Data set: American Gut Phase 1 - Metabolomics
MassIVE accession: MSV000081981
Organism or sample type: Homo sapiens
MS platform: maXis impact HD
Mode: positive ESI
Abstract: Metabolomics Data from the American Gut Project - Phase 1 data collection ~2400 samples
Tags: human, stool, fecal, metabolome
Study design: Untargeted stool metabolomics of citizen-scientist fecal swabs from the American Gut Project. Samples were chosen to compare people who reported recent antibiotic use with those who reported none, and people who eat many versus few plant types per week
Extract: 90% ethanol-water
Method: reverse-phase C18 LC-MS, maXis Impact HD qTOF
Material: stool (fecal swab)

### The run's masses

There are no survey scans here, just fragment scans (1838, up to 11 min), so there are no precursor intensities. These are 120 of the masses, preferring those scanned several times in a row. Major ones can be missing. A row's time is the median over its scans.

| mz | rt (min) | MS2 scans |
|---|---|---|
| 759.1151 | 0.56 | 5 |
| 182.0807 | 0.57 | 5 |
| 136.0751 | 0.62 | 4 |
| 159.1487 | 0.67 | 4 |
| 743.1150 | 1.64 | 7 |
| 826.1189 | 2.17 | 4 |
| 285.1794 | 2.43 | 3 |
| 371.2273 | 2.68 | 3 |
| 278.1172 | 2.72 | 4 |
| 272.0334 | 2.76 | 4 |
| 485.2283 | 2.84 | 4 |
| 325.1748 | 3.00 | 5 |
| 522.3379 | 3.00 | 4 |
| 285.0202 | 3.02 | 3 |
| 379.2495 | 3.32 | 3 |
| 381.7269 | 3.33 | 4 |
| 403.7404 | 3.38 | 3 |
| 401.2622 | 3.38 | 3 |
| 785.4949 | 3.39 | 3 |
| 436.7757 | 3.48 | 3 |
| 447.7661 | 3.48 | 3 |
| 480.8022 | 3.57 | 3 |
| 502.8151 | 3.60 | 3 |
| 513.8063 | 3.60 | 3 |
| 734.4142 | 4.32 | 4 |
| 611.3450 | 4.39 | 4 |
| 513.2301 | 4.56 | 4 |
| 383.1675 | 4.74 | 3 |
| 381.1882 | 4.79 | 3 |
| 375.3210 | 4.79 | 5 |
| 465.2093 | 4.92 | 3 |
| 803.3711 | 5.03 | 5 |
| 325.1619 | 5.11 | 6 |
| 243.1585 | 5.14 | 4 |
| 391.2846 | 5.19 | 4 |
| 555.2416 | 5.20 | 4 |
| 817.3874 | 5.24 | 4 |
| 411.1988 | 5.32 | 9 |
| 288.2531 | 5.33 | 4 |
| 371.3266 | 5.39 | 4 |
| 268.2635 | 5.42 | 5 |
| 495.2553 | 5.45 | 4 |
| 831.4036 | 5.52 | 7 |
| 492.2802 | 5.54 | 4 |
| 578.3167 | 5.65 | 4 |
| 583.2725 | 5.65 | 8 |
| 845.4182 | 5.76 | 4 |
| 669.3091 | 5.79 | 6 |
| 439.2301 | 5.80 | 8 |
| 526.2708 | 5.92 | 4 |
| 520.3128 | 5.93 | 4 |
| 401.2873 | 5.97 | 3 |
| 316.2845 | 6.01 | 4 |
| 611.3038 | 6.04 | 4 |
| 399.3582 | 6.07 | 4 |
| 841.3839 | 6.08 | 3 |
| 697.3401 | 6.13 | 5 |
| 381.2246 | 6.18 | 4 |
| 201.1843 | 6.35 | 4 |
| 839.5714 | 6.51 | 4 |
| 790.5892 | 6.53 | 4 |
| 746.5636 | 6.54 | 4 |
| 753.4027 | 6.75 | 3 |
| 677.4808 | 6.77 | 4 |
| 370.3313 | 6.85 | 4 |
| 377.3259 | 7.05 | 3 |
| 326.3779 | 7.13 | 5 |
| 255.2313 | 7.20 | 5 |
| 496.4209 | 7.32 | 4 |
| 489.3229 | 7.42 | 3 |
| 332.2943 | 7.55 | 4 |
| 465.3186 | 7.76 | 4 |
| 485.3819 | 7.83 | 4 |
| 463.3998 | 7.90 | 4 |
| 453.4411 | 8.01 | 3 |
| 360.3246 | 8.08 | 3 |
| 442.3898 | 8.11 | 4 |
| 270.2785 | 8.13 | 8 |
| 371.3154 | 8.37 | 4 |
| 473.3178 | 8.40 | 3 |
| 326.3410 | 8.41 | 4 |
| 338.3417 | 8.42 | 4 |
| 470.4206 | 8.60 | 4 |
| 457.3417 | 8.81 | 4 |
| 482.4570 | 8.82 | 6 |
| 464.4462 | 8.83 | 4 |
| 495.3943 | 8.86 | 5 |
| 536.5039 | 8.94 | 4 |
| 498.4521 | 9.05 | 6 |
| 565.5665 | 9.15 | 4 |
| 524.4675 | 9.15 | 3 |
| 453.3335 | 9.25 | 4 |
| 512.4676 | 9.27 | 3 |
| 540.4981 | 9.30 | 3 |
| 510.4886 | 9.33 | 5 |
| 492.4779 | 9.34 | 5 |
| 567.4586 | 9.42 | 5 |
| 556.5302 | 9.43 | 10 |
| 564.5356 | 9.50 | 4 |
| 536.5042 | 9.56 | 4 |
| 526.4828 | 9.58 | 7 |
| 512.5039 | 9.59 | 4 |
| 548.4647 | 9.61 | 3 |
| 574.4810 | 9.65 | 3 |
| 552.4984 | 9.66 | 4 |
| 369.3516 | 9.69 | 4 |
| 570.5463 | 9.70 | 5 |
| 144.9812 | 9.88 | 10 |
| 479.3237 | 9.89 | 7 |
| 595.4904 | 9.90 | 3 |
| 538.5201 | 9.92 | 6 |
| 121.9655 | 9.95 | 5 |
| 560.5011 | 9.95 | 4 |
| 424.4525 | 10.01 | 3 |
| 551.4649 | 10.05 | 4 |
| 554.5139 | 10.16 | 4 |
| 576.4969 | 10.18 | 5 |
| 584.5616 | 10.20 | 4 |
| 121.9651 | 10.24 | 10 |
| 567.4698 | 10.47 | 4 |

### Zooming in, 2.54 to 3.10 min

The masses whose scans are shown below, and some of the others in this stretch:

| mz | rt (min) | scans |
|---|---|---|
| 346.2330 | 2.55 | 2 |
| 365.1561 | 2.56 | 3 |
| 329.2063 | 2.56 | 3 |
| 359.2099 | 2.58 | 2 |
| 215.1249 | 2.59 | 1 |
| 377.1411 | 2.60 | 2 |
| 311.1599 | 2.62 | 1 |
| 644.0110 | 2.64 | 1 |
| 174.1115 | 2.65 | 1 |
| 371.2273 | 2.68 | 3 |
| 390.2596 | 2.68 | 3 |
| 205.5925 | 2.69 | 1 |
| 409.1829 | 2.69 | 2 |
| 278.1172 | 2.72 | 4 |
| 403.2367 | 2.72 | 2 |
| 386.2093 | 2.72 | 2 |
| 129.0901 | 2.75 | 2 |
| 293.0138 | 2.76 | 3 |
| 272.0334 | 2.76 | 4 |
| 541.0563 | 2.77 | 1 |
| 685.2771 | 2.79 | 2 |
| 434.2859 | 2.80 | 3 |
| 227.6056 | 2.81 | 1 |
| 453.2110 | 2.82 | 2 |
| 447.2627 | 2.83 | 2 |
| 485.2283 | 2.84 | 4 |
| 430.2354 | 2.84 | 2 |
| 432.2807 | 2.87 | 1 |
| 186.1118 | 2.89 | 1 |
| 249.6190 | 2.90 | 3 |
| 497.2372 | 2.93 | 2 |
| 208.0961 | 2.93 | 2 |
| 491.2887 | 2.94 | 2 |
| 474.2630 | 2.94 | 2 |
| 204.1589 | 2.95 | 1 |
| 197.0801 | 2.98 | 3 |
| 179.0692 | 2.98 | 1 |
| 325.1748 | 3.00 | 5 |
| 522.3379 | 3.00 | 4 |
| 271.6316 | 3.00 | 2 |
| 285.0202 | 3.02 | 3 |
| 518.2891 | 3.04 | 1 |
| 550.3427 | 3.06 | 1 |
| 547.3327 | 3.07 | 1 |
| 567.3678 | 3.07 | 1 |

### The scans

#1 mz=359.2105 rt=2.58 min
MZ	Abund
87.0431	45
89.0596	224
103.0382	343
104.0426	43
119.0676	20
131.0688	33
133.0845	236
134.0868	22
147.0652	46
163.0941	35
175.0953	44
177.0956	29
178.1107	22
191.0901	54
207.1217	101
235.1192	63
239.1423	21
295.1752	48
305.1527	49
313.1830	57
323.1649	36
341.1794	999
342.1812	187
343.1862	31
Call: Probably not a sample metabolite as such: magnesium adduct ion, MgC17H35O4S+. Confidence 0.81.

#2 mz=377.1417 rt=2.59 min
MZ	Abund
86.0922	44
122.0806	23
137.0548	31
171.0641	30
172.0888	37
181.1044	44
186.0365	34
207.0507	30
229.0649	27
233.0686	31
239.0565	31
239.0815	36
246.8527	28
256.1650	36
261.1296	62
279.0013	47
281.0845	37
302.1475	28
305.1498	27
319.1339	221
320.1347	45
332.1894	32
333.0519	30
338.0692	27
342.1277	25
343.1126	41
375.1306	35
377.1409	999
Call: Best ion formula, uncertain: C14H26NaO10+. This scan alone may not settle the call.

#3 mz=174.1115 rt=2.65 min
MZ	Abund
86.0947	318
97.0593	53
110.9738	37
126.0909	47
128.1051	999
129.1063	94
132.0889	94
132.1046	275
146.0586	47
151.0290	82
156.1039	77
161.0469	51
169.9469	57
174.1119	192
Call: Best ion formula, uncertain: C8H16NO3+. This scan alone may not settle the call.

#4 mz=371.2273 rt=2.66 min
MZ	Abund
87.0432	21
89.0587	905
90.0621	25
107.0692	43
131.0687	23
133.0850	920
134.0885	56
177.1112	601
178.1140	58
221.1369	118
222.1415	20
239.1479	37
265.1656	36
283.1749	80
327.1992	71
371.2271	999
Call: Ion formula C16H35O9+; adduct and structure open. Confidence 0.99. Class: Organooxygen compounds.
Peaks: m/z 371.2271 precursor; m/z 327.1992 C14H31O8+ (C2H4O lost); m/z 283.1749 C12H27O7+ (C4H8O2 lost); m/z 239.1479 C10H23O6+; m/z 221.1369 C10H21O5+; m/z 177.1112 C8H17O4+; m/z 133.0850 C6H13O3+; m/z 107.0692 C4H11O3+; m/z 89.0587 C4H9O2+

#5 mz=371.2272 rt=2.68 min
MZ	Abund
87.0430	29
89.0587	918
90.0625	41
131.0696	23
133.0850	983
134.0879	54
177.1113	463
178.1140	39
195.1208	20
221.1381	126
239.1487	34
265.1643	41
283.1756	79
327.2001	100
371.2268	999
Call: Ion formula C16H35O9+; adduct and structure open. Confidence 0.99. Class: Organooxygen compounds.
Peaks: m/z 371.2268 precursor; m/z 327.2001 C14H31O8+ (C2H4O lost); m/z 265.1643 C12H25O6+; m/z 221.1381 C10H21O5+; m/z 177.1113 C8H17O4+; m/z 133.0850 C6H13O3+; m/z 89.0587 C4H9O2+

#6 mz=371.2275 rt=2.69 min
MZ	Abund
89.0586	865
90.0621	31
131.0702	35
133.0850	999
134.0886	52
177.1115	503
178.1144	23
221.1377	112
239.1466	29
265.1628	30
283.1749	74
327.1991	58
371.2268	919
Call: Ion formula C16H35O9+; adduct and structure open. Confidence 0.99. Class: Organooxygen compounds.
Peaks: m/z 371.2268 precursor; m/z 327.1991 C14H31O8+ (C2H4O lost); m/z 283.1749 C12H27O7+ (C4H8O2 lost); m/z 221.1377 C10H21O5+; m/z 177.1115 C8H17O4+; m/z 133.0850 C6H13O3+; m/z 89.0586 C4H9O2+

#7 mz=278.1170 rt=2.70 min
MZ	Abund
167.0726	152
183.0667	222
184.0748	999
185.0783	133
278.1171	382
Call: C18H16NO2+ fits the precursor's mass; [M+H]+ of C18H15NO2. Structure not assigned.
Peaks: m/z 278.1171 precursor; m/z 184.0748 C12H10NO+ (C6H6O lost); m/z 183.0667 C12H9NO+•; m/z 167.0726 C12H9N+•

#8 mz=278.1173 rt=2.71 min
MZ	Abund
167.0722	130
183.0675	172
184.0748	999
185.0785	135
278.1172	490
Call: Formula only (level 4): C18H15NO2, [M+H]+.
Peaks: m/z 278.1172 precursor; m/z 184.0748 C12H10NO+ (C6H6O lost); m/z 183.0675 C12H9NO+•; m/z 167.0722 C12H9N+•

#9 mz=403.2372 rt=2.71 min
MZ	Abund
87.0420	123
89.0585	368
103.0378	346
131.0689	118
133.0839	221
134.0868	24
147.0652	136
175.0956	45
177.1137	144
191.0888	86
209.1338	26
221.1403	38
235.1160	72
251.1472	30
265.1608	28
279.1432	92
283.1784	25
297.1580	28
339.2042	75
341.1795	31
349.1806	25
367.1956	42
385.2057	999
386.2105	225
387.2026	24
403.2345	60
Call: Probably not a sample metabolite as such: magnesium adduct ion, MgC14H36N4O6Na+. Confidence 0.73.

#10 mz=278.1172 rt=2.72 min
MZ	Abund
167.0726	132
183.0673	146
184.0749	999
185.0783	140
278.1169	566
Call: Level 4: C18H15NO2 | [M+H]+.
Peaks: m/z 278.1169 precursor; m/z 184.0749 C12H10NO+ (C6H6O lost); m/z 183.0673 C12H9NO+•; m/z 167.0726 C12H9N+•

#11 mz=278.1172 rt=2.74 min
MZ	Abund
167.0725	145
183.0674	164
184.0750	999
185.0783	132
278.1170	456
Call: Formula only (level 4): C18H15NO2, [M+H]+.
Peaks: m/z 278.1170 precursor; m/z 184.0750 C12H10NO+ (C6H6O lost); m/z 183.0674 C12H9NO+•; m/z 167.0725 C12H9N+•

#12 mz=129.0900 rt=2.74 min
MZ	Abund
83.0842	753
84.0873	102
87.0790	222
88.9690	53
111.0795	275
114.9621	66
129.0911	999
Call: Ion formula C7H13O2+; adduct and structure open. Confidence 0.92.
Peaks: m/z 129.0911 precursor; m/z 111.0795 C7H11O+ (H2O lost); m/z 87.0790 C5H11O+ (C2H2O lost); m/z 83.0842 C6H11+ (CH2O2 lost)

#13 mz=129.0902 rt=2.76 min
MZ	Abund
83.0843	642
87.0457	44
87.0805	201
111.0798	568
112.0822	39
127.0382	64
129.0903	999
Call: Ion formula C7H13O2+; adduct and structure open. Confidence 0.92.
Peaks: m/z 129.0903 precursor; m/z 111.0798 C7H11O+ (H2O lost); m/z 87.0805 C5H11O+ (C2H2O lost); m/z 83.0843 C6H11+ (CH2O2 lost)

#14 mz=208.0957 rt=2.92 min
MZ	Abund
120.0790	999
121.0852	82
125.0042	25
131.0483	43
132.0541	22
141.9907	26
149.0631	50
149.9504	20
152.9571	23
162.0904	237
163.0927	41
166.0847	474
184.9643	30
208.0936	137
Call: Level 2: N-acetylphenylalanine | C11H13NO3 | [M+H]+ | CC(O)=NC(Cc1ccccc1)C(=O)O. Belongs to Organic acids and derivatives / Carboxylic acids and derivatives.
Peaks: m/z 208.0936 precursor; m/z 166.0847 C9H12NO2+ (C2H2O lost); m/z 162.0904 C10H12NO+ (CH2O2 lost); m/z 131.0483 C9H7O+ (C2H7NO2 lost)

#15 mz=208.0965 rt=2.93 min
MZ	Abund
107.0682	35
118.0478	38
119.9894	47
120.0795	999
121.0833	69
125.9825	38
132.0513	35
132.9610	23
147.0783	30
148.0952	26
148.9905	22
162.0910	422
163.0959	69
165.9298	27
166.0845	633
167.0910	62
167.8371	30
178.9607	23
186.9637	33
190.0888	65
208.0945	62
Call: C11H13NO3, seen as [M+H]+. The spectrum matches N-acetylphenylalanine, CC(O)=NC(Cc1ccccc1)C(=O)O (MSI level 2). Class: Organic acids and derivatives > Carboxylic acids and derivatives.
Peaks: m/z 208.0945 precursor; m/z 166.0845 C9H12NO2+ (C2H2O lost); m/z 162.0910 C10H12NO+ (CH2O2 lost); m/z 120.0795 C8H10N+ phenylalanine immonium

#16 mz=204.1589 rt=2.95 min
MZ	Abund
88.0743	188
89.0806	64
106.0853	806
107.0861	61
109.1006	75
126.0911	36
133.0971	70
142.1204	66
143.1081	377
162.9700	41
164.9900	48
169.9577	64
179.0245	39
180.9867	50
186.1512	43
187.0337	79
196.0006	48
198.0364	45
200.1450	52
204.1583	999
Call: Best ion formula, uncertain: C10H22NO3+. The call may need more than this one scan. Confidence 0.76.
Chance of each structure for C10H21NO3 [M+H]+: 0.37 N,N-bis(2-hydroxyethyl)hexanamide, CCCCCC(=O)N(CCO)CCO; 0.63 other
Peaks: m/z 204.1583 precursor; m/z 126.0911 C7H12NO+; m/z 109.1006 C8H13+; m/z 106.0853 C4H12NO2+ (C6H10O lost); m/z 88.0743 C4H10NO+

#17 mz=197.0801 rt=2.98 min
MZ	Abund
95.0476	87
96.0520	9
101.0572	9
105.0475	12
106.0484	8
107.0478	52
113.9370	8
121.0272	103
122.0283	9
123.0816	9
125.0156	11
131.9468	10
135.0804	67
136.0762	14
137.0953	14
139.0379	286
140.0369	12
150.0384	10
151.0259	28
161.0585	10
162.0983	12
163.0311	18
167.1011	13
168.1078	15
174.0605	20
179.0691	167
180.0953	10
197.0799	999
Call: C10H13O4+; most likely C10H12O4 as [M+H]+. No structure assigned. Confidence 0.95. Class: Benzene and substituted derivatives.
Chance of each structure for C10H12O4 [M+H]+: 0.16 4-(3-hydroxypropoxy)benzoic acid, O=C(O)c1ccc(OCCCO)cc1; 0.84 other
Peaks: m/z 197.0799 precursor; m/z 179.0691 C10H11O3+ (H2O lost); m/z 139.0379 C7H7O3+ (C3H6O lost); m/z 135.0804 C9H11O+ (CH2O3 lost); m/z 121.0272 C7H5O2+ (C3H8O2 lost); m/z 107.0478 C7H7O+ (C3H6O3 lost); m/z 95.0476 C6H7O+

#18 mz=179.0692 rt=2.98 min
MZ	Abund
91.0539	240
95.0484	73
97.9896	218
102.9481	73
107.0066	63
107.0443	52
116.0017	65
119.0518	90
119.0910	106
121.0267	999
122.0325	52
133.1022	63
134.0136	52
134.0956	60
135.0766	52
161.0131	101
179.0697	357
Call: Ion formula C10H11O3+; adduct and structure open. Another ion of the same compound would help confirm this. Confidence 0.92.
Peaks: m/z 179.0697 precursor; m/z 121.0267 C7H5O2+ (C3H6O lost); m/z 95.0484 C6H7O+ (C4H4O2 lost); m/z 91.0539 C7H7+ (C3H4O3 lost)

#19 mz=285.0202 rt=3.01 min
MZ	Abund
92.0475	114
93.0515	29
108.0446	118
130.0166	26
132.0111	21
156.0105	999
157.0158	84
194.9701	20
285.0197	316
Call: Neutral formula C10H9ClN4O2S ([M+H]+); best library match Sulfachloropyridazine, SMILES Nc1ccc(S(=O)(=O)Nc2ccc(Cl)nn2)cc1. Alternative with the same formula: Sulfaclozine (Nc1ccc(S(=O)(=O)Nc2cncc(Cl)n2)cc1). Class: Benzenoids > Benzene and substituted derivatives.
Peaks: m/z 285.0197 precursor; m/z 156.0105 C6H6NO2S+; m/z 130.0166 C4H5ClN3+; m/z 108.0446 C6H6NO+

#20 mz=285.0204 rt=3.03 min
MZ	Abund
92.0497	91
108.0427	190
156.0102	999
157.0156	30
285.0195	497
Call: [M+H]+, C10H9ClN4O2S, Nc1ccc(S(=O)(=O)Nc2ccc(Cl)nn2)cc1, Sulfachloropyridazine [level 2]. Class: Benzenoids / Benzene and substituted derivatives.
Peaks: m/z 285.0195 precursor; m/z 156.0102 C6H6NO2S+; m/z 92.0497 C6H6N+

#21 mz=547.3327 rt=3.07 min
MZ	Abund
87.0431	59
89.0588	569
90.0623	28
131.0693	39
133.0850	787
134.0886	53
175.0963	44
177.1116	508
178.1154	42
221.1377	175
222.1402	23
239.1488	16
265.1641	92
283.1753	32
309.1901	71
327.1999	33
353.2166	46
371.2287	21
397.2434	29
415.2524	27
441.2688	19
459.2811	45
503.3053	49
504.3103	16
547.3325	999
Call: Ion formula C24H51O13+; adduct and structure open. Confidence 0.99. Class: Organooxygen compounds.
Peaks: m/z 547.3325 precursor; m/z 503.3053 C22H47O12+ (C2H4O lost); m/z 353.2166 C16H33O8+; m/z 327.1999 C14H31O8+; m/z 309.1901 C14H29O7+; m/z 265.1641 C12H25O6+; m/z 221.1377 C10H21O5+; m/z 177.1116 C8H17O4+; m/z 175.0963 C8H15O4+; m/z 133.0850 C6H13O3+; m/z 131.0693 C6H11O3+; m/z 89.0588 C4H9O2+; m/z 87.0431 C4H7O2+

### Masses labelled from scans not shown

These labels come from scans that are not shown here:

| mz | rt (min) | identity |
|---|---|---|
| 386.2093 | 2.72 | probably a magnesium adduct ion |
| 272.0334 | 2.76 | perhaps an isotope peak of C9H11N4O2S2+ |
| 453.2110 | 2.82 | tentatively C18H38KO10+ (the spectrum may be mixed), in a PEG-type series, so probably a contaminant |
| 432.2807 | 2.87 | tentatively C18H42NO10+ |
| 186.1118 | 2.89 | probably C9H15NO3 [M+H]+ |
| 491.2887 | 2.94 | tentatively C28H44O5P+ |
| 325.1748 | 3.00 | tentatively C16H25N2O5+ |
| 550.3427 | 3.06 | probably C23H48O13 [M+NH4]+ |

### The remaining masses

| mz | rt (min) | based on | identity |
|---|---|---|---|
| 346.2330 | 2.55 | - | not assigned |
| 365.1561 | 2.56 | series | likely an ethoxylated polymer, one of a series with steps of C2H4O |
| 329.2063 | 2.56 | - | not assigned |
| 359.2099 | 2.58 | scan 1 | probably a magnesium adduct ion |
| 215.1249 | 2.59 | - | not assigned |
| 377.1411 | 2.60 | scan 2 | tentatively C14H26NaO10+ |
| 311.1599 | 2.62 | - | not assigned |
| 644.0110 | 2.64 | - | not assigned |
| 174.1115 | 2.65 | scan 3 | tentatively C8H16NO3+ |
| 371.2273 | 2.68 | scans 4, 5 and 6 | C16H35O9+ |
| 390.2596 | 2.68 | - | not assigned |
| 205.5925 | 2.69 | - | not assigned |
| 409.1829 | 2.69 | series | likely an ethoxylated polymer, one of a series with steps of C2H4O |
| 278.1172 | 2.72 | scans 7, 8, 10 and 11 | probably C18H15NO2 [M+H]+ |
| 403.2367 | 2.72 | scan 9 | probably a magnesium adduct ion |
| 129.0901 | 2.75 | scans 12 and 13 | C7H13O2+ |
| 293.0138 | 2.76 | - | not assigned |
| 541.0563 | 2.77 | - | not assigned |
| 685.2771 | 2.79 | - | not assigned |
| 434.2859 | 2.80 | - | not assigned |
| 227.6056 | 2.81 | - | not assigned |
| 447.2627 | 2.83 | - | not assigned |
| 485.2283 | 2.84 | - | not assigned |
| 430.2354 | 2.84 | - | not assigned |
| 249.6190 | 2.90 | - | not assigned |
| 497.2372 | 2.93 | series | likely an ethoxylated polymer, one of a series with steps of C2H4O |
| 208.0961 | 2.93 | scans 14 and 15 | putatively N-acetylphenylalanine, C11H13NO3 [M+H]+ |
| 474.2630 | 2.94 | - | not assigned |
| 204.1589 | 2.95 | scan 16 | tentatively C10H22NO3+ |
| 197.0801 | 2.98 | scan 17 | probably C10H12O4 [M+H]+ |
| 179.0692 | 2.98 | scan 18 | probably C10H11O3+ |
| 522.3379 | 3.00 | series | likely an ethoxylated polymer, one of a series with steps of C2H4O |
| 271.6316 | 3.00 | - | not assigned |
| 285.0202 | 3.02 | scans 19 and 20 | putatively Sulfachloropyridazine or an isomer, C10H9ClN4O2S [M+H]+, often an added standard |
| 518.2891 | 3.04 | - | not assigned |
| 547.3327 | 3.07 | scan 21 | C24H51O13+ |
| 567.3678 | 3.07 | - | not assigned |